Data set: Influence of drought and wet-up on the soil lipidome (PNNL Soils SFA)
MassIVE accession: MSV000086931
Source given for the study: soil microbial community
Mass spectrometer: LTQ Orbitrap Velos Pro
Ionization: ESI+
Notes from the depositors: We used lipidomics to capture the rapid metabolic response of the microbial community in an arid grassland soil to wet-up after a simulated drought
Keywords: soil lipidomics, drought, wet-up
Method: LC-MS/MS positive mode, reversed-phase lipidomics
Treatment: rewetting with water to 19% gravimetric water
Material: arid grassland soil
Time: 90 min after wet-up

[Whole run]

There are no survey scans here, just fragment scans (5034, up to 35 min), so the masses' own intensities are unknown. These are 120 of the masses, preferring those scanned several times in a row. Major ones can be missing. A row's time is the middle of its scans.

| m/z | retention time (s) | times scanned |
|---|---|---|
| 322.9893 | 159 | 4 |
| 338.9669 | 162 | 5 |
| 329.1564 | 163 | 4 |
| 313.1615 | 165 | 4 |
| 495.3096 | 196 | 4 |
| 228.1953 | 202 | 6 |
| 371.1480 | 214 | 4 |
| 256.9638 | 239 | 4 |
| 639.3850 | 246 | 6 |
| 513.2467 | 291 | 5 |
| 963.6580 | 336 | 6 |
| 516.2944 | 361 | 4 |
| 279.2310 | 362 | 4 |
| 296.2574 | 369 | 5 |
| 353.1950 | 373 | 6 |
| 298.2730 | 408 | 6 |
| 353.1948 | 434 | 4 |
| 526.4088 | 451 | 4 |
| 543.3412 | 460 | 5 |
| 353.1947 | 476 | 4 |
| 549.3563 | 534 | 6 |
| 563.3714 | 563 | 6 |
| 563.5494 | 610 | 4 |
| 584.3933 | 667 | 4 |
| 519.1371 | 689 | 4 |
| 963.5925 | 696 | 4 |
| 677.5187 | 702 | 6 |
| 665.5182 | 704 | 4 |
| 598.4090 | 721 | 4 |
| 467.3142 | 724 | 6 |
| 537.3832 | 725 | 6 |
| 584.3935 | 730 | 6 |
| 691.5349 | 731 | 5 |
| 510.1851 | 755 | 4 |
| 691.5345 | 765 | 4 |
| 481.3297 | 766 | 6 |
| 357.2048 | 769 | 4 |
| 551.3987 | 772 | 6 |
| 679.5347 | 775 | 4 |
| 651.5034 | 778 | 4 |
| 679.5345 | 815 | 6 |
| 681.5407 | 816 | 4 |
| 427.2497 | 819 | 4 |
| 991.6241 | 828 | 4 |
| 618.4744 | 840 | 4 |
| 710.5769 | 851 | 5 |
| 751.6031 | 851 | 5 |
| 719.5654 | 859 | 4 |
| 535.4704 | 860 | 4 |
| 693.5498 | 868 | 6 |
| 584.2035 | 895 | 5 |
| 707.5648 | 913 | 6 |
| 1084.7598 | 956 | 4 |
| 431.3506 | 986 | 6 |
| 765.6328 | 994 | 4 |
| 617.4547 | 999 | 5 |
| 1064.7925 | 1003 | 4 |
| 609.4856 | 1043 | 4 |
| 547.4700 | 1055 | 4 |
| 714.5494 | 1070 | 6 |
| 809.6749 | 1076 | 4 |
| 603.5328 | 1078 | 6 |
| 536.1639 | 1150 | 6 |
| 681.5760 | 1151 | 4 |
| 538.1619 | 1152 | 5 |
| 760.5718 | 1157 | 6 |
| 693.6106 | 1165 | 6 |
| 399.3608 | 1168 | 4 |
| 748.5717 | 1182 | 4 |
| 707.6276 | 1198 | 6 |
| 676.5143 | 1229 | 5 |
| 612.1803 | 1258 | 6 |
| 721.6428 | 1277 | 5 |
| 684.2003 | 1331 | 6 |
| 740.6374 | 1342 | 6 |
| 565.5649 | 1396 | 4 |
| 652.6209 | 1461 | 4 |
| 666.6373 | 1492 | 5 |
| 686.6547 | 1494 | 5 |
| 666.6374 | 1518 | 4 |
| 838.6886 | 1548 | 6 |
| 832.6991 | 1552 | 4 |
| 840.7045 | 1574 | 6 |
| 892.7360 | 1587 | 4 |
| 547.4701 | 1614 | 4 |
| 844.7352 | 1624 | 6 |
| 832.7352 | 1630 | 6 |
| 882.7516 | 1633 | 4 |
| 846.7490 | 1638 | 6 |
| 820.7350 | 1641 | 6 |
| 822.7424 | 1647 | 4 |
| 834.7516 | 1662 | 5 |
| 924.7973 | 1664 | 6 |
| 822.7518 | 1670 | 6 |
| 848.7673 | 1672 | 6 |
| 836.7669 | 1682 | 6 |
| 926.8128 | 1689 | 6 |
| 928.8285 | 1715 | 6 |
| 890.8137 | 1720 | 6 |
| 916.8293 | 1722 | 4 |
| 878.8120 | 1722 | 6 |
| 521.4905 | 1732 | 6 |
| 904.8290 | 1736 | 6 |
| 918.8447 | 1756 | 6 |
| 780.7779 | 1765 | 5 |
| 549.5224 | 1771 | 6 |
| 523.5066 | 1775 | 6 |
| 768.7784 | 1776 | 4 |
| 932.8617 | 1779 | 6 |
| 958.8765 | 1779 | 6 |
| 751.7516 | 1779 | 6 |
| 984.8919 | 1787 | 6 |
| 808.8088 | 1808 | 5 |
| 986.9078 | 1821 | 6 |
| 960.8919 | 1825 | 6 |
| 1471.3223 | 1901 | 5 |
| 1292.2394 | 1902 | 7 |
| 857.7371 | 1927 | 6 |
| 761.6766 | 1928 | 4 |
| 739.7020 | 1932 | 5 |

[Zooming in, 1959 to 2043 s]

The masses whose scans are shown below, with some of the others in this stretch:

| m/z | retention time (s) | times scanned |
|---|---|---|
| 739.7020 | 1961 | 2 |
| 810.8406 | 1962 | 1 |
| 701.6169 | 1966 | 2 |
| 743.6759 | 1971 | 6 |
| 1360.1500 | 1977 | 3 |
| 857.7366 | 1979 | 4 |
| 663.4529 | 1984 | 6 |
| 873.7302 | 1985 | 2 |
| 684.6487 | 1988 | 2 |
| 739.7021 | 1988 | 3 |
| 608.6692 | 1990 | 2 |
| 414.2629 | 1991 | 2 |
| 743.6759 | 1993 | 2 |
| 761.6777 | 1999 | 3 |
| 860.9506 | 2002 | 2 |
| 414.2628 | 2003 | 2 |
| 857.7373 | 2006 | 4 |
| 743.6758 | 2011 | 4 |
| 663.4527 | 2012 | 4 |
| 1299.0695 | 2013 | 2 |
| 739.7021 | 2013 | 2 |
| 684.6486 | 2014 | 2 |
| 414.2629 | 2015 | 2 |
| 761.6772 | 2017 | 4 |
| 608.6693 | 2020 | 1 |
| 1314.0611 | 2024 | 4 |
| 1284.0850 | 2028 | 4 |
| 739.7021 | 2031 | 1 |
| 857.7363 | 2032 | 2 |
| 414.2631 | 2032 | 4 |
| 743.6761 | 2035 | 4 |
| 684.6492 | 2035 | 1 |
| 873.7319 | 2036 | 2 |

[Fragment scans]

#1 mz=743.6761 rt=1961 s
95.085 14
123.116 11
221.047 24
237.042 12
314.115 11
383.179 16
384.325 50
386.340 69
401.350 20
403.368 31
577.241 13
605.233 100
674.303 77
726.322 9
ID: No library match. No confident formula. Fragments with one fitting formula: 123.116 C9H15+, 95.085 C7H11+.

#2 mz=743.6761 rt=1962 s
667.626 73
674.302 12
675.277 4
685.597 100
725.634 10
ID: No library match. Ranked ion formulas (unconfirmed): C44H92N2O4P+ 0.11.

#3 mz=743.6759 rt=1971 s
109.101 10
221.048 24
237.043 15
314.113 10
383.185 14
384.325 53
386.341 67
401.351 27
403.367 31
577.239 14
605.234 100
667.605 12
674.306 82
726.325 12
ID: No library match. No confident formula. Fragments with one fitting formula: 109.101 C8H13+.

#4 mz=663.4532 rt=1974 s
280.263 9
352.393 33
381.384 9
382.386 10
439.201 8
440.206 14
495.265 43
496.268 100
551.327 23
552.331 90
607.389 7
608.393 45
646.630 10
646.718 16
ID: Fragment formulas: 607.389 C38H56O4P+, 551.327 C34H48O4P+, 495.265 C30H40O4P+, 439.201 C26H32O4P+. Composition C42H64O4P+; not identified further. Much of the strong signal is not assigned to this ion.

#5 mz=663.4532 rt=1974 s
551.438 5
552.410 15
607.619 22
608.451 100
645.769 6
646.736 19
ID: Composition C42H64O4P+; not identified further. A better scan would help confirm this. Much of the strong signal is not assigned to this ion.

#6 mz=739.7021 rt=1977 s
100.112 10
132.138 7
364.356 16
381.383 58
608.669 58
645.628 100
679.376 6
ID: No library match. Ranked ion formulas (unconfirmed): C49H91N2O2+ 0.46. Fragments with one fitting formula: 132.138 C7H18NO+, 100.112 C6H14N+.

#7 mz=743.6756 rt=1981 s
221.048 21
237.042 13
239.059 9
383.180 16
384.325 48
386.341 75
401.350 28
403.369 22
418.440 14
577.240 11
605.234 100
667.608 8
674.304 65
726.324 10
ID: Best ion formula, uncertain: C49H88N2NaO+. A better scan would help confirm this.

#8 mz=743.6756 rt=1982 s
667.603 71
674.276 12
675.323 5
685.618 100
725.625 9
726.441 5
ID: Best ion formula, uncertain: C49H88N2NaO+. A better scan would help confirm this.

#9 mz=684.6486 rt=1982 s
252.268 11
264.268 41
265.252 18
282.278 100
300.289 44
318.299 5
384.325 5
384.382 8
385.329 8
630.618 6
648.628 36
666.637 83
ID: Tentatively the lipid Cer 42:0;O4 (C42H85NO5, [M+H]+). Confidence 0.52.

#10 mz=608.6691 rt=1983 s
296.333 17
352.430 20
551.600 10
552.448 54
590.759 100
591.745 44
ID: Reads as inorganic or metal-containing ion. Confidence 0.80.

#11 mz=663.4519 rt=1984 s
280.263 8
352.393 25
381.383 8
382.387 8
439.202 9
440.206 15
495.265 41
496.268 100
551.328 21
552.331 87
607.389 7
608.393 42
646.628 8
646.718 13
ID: Composition C42H64O4P+; not identified further.

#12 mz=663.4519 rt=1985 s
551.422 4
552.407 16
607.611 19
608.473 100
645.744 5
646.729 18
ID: Composition C42H64O4P+; not identified further. A better scan would help confirm this. Much of the strong signal is not assigned to this ion.

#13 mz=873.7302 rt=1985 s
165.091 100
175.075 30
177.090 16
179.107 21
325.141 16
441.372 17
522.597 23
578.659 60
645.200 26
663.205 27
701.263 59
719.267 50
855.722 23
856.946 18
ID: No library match. No confident formula. Precursor loses H2O to 855.722.

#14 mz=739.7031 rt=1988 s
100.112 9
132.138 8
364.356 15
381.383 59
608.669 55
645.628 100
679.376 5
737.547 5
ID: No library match. Ranked ion formulas (unconfirmed): C49H91N2O2+ 0.80. Fragments with one fitting formula: 132.138 C7H18NO+, 100.112 C6H14N+.

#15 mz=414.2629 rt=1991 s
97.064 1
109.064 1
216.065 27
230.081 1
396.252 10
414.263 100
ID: C25H36NO4+; most likely C25H35NO4 as [M+H]+. No structure assigned. Confidence 0.99.
Chance of each structure for C25H35NO4 [M+H]+:
- CCC(C)CC(C)CCC1CCCC(c2c(O)c(-c3ccc(O)cc3)c[nH]c2=O)O1, p=0.21
- CCC(C)CC(C)CCC1CCCC(c2c(O)c(-c3ccccc3)cn(O)c2=O)O1 (in silico), p=0.04
- not listed, p=0.75

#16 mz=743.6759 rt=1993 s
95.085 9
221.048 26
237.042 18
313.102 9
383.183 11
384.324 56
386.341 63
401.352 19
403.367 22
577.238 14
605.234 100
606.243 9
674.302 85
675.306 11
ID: Composition C49H88N2NaO+; not identified further. A better scan would help confirm this.

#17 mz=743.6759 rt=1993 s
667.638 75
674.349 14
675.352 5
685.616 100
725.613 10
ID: Composition C49H88N2NaO+; not identified further. A better scan would help confirm this.

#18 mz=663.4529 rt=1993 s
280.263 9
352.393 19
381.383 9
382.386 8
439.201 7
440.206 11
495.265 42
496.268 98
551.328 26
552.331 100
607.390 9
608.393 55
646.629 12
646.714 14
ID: Fragments: 551.328 C34H48O4P+, 495.265 C30H40O4P+. Composition C42H64O4P+; not identified further.

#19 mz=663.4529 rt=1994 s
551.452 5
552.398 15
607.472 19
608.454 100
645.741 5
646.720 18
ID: Composition C42H64O4P+; not identified further. A better scan would help confirm this. Much of the strong signal is not assigned to this ion.

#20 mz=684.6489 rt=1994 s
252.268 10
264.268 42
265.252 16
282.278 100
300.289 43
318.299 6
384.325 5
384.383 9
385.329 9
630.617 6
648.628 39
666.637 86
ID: Fragments: 666.637 C42H84NO4+, 282.278 C18H36NO+. Tentatively the lipid Cer 42:0;O4 (C42H85NO5, [M+H]+). Confidence 0.51.

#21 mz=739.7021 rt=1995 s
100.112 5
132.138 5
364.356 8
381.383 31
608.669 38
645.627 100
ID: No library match. Ranked ion formulas (unconfirmed): C49H91N2O2+ 0.42. Fragments with one fitting formula: 132.138 C7H18NO+, 100.112 C6H14N+.

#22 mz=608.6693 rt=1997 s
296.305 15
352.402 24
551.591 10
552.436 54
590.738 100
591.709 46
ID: Reads as inorganic or metal-containing ion. A better scan would help confirm this. Confidence 0.78.

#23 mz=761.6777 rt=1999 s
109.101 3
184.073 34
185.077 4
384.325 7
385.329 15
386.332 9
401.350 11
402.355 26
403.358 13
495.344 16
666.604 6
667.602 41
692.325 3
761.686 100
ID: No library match. No confident formula. Fragments with one fitting formula: 109.101 C8H13+.

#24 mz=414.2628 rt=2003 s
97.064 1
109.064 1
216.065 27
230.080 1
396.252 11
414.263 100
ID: Fragment formulas: 396.252 C25H34NO3+, 230.080 C13H12NO3+, 216.065 C12H10NO3+, 109.064 C7H9O+, 97.064 C6H9O+. C25H36NO4+; most likely C25H35NO4 as [M+H]+. No structure assigned. Confidence 0.99.
Chance of each structure for C25H35NO4 [M+H]+:
- CCC(C)CC(C)CCC1CCCC(c2c(O)c(-c3ccc(O)cc3)c[nH]c2=O)O1, p=0.21
- CCC(C)CC(C)CCC1CCCC(c2c(O)c(-c3ccccc3)cn(O)c2=O)O1 (in silico), p=0.04
- not listed, p=0.75

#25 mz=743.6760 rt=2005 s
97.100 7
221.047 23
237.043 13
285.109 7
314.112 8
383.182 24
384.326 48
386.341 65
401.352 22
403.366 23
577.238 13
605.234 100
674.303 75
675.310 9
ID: Best ion formula, uncertain: C49H88N2NaO+. A better scan would help confirm this.

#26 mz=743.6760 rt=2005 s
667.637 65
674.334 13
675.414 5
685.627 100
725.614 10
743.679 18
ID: Best ion formula, uncertain: C49H88N2NaO+. A better scan would help confirm this. Confidence 0.80.

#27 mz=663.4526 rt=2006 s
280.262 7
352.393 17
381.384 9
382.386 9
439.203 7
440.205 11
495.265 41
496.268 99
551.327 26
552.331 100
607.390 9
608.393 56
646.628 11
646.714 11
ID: Assigned ions: 607.390 C38H56O4P+, 551.327 C34H48O4P+, 495.265 C30H40O4P+, 439.203 C26H32O4P+. Composition C42H64O4P+; not identified further. Much of the strong signal is not assigned to this ion.

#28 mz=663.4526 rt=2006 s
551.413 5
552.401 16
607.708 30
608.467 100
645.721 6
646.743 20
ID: Composition C42H64O4P+; not identified further. A better scan would help confirm this. Much of the strong signal is not assigned to this ion.

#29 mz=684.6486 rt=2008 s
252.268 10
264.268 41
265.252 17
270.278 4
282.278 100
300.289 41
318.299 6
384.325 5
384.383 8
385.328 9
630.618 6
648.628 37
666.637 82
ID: Peaks explained: 666.637 C42H84NO4+, 300.289 C18H38NO2+, 282.278 C18H36NO+, 264.268 C18H34N+. C42H86NO5+; most likely C42H85NO5 as [M+H]+. No structure assigned. Confidence 0.99.

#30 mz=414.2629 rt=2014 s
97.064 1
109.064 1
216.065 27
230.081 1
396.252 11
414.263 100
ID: Fragments: 396.252 C25H34NO3+, 216.065 C12H10NO3+. C25H36NO4+; most likely C25H35NO4 as [M+H]+. No structure assigned. Confidence 0.99.
Chance of each structure for C25H35NO4 [M+H]+:
- CCC(C)CC(C)CCC1CCCC(c2c(O)c(-c3ccc(O)cc3)c[nH]c2=O)O1, p=0.21
- CCC(C)CC(C)CCC1CCCC(c2c(O)c(-c3ccccc3)cn(O)c2=O)O1 (in silico), p=0.04
- not listed, p=0.75

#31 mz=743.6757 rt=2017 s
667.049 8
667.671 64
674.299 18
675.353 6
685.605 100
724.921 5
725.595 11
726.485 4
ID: Best ion formula, uncertain: C49H88N2NaO+. A better scan would help confirm this.

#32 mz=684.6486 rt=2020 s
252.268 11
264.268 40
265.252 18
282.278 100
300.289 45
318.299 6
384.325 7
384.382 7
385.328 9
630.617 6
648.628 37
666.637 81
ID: Peaks explained: 666.637 C42H84NO4+, 648.628 C42H82NO3+, 300.289 C18H38NO2+, 282.278 C18H36NO+, 265.252 C18H33O+, 264.268 C18H34N+. C42H86NO5+; most likely C42H85NO5 as [M+H]+. No structure assigned. Confidence 0.99.

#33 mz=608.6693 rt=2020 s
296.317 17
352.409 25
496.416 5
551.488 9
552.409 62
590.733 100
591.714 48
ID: Reads as inorganic or metal-containing ion. A better scan would help confirm this. Confidence 0.78.

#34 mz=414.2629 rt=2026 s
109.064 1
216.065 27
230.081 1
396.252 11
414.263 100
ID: C25H36NO4+; most likely C25H35NO4 as [M+H]+. No structure assigned. Confidence 0.99.
Chance of each structure for C25H35NO4 [M+H]+:
- CCC(C)CC(C)CCC1CCCC(c2c(O)c(-c3ccc(O)cc3)c[nH]c2=O)O1, p=0.21
- CCC(C)CC(C)CCC1CCCC(c2c(O)c(-c3ccccc3)cn(O)c2=O)O1 (in silico), p=0.04
- not listed, p=0.75

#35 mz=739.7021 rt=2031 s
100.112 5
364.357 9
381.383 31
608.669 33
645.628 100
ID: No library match. Ranked ion formulas (unconfirmed): C49H91N2O2+ 0.71. If C49H91N2O2+: fragment formulas: 645.628 C42H81N2O2+, 608.669 C41H86NO+, 381.383 C24H49N2O+.

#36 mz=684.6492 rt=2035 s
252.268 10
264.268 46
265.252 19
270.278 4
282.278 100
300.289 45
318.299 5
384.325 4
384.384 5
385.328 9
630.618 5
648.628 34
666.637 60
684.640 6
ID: C42H86NO5+; most likely C42H85NO5 as [M+H]+. No structure assigned. Confidence 0.99.

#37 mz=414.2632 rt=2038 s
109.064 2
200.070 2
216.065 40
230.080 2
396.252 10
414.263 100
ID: Assigned ions: 396.252 C25H34NO3+, 230.080 C13H12NO3+, 216.065 C12H10NO3+, 200.070 C12H10NO2+, 109.064 C7H9O+. C25H36NO4+; most likely C25H35NO4 as [M+H]+. No structure assigned. Confidence 0.99.
Chance of each structure for C25H35NO4 [M+H]+:
- CCC(C)CC(C)CCC1CCCC(c2c(O)c(-c3ccc(O)cc3)c[nH]c2=O)O1, p=0.21
- CCC(C)CC(C)CCC1CCCC(c2c(O)c(-c3ccccc3)cn(O)c2=O)O1 (in silico), p=0.04
- not listed, p=0.75

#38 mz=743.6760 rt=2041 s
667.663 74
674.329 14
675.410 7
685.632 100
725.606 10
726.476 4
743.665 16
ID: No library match. Ranked ion formulas (unconfirmed): C44H92N2O4P+ 0.13.

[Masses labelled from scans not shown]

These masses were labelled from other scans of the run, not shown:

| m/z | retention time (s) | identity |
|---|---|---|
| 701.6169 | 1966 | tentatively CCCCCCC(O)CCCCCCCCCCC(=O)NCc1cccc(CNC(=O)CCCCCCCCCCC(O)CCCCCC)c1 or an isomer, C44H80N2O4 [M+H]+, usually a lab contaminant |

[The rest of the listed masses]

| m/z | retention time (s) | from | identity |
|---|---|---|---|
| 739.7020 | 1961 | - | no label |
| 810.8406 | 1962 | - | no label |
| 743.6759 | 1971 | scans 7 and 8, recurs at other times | tentatively C49H88N2NaO+ (perhaps background, or a peak's tail) |
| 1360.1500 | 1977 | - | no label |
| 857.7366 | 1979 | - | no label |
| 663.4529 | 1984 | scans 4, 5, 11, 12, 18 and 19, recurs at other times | probably C42H64O4P+ (the spectrum may be mixed) (perhaps background, or a peak's tail) |
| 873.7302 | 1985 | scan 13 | no label |
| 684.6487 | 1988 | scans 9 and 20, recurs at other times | tentatively Cer 42:0;O4, C42H85NO5 [M+H]+ (perhaps background, or a peak's tail) |
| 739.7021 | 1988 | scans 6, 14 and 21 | no label |
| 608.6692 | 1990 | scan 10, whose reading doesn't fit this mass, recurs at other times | no label (perhaps background, or a peak's tail) |
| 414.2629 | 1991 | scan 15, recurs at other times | probably C25H35NO4 [M+H]+ (perhaps background, or a peak's tail) |
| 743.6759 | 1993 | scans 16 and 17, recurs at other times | probably C49H88N2NaO+ (perhaps background, or a peak's tail) |
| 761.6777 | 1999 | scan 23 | no label |
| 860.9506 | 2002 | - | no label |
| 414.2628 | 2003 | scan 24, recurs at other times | probably C25H35NO4 [M+H]+ (perhaps background, or a peak's tail) |
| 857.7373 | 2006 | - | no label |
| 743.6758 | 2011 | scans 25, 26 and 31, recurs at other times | tentatively C49H88N2NaO+ (perhaps background, or a peak's tail) |
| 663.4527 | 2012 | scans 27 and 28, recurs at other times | probably C42H64O4P+ (the spectrum may be mixed) (perhaps background, or a peak's tail) |
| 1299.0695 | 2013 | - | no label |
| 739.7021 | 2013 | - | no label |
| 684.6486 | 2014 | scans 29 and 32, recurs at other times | probably C42H85NO5 [M+H]+ (perhaps background, or a peak's tail) |
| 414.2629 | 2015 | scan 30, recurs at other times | probably C25H35NO4 [M+H]+ (perhaps background, or a peak's tail) |
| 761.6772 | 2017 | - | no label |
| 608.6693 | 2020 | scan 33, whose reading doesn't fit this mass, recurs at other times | no label (perhaps background, or a peak's tail) |
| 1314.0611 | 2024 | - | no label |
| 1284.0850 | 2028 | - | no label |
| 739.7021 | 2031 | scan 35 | no label |
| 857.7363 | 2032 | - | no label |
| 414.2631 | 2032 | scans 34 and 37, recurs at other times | probably C25H35NO4 [M+H]+ (perhaps background, or a peak's tail) |
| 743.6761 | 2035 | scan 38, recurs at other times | no label (perhaps background, or a peak's tail) |
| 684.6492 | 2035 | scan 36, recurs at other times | probably C42H85NO5 [M+H]+ (perhaps background, or a peak's tail) |
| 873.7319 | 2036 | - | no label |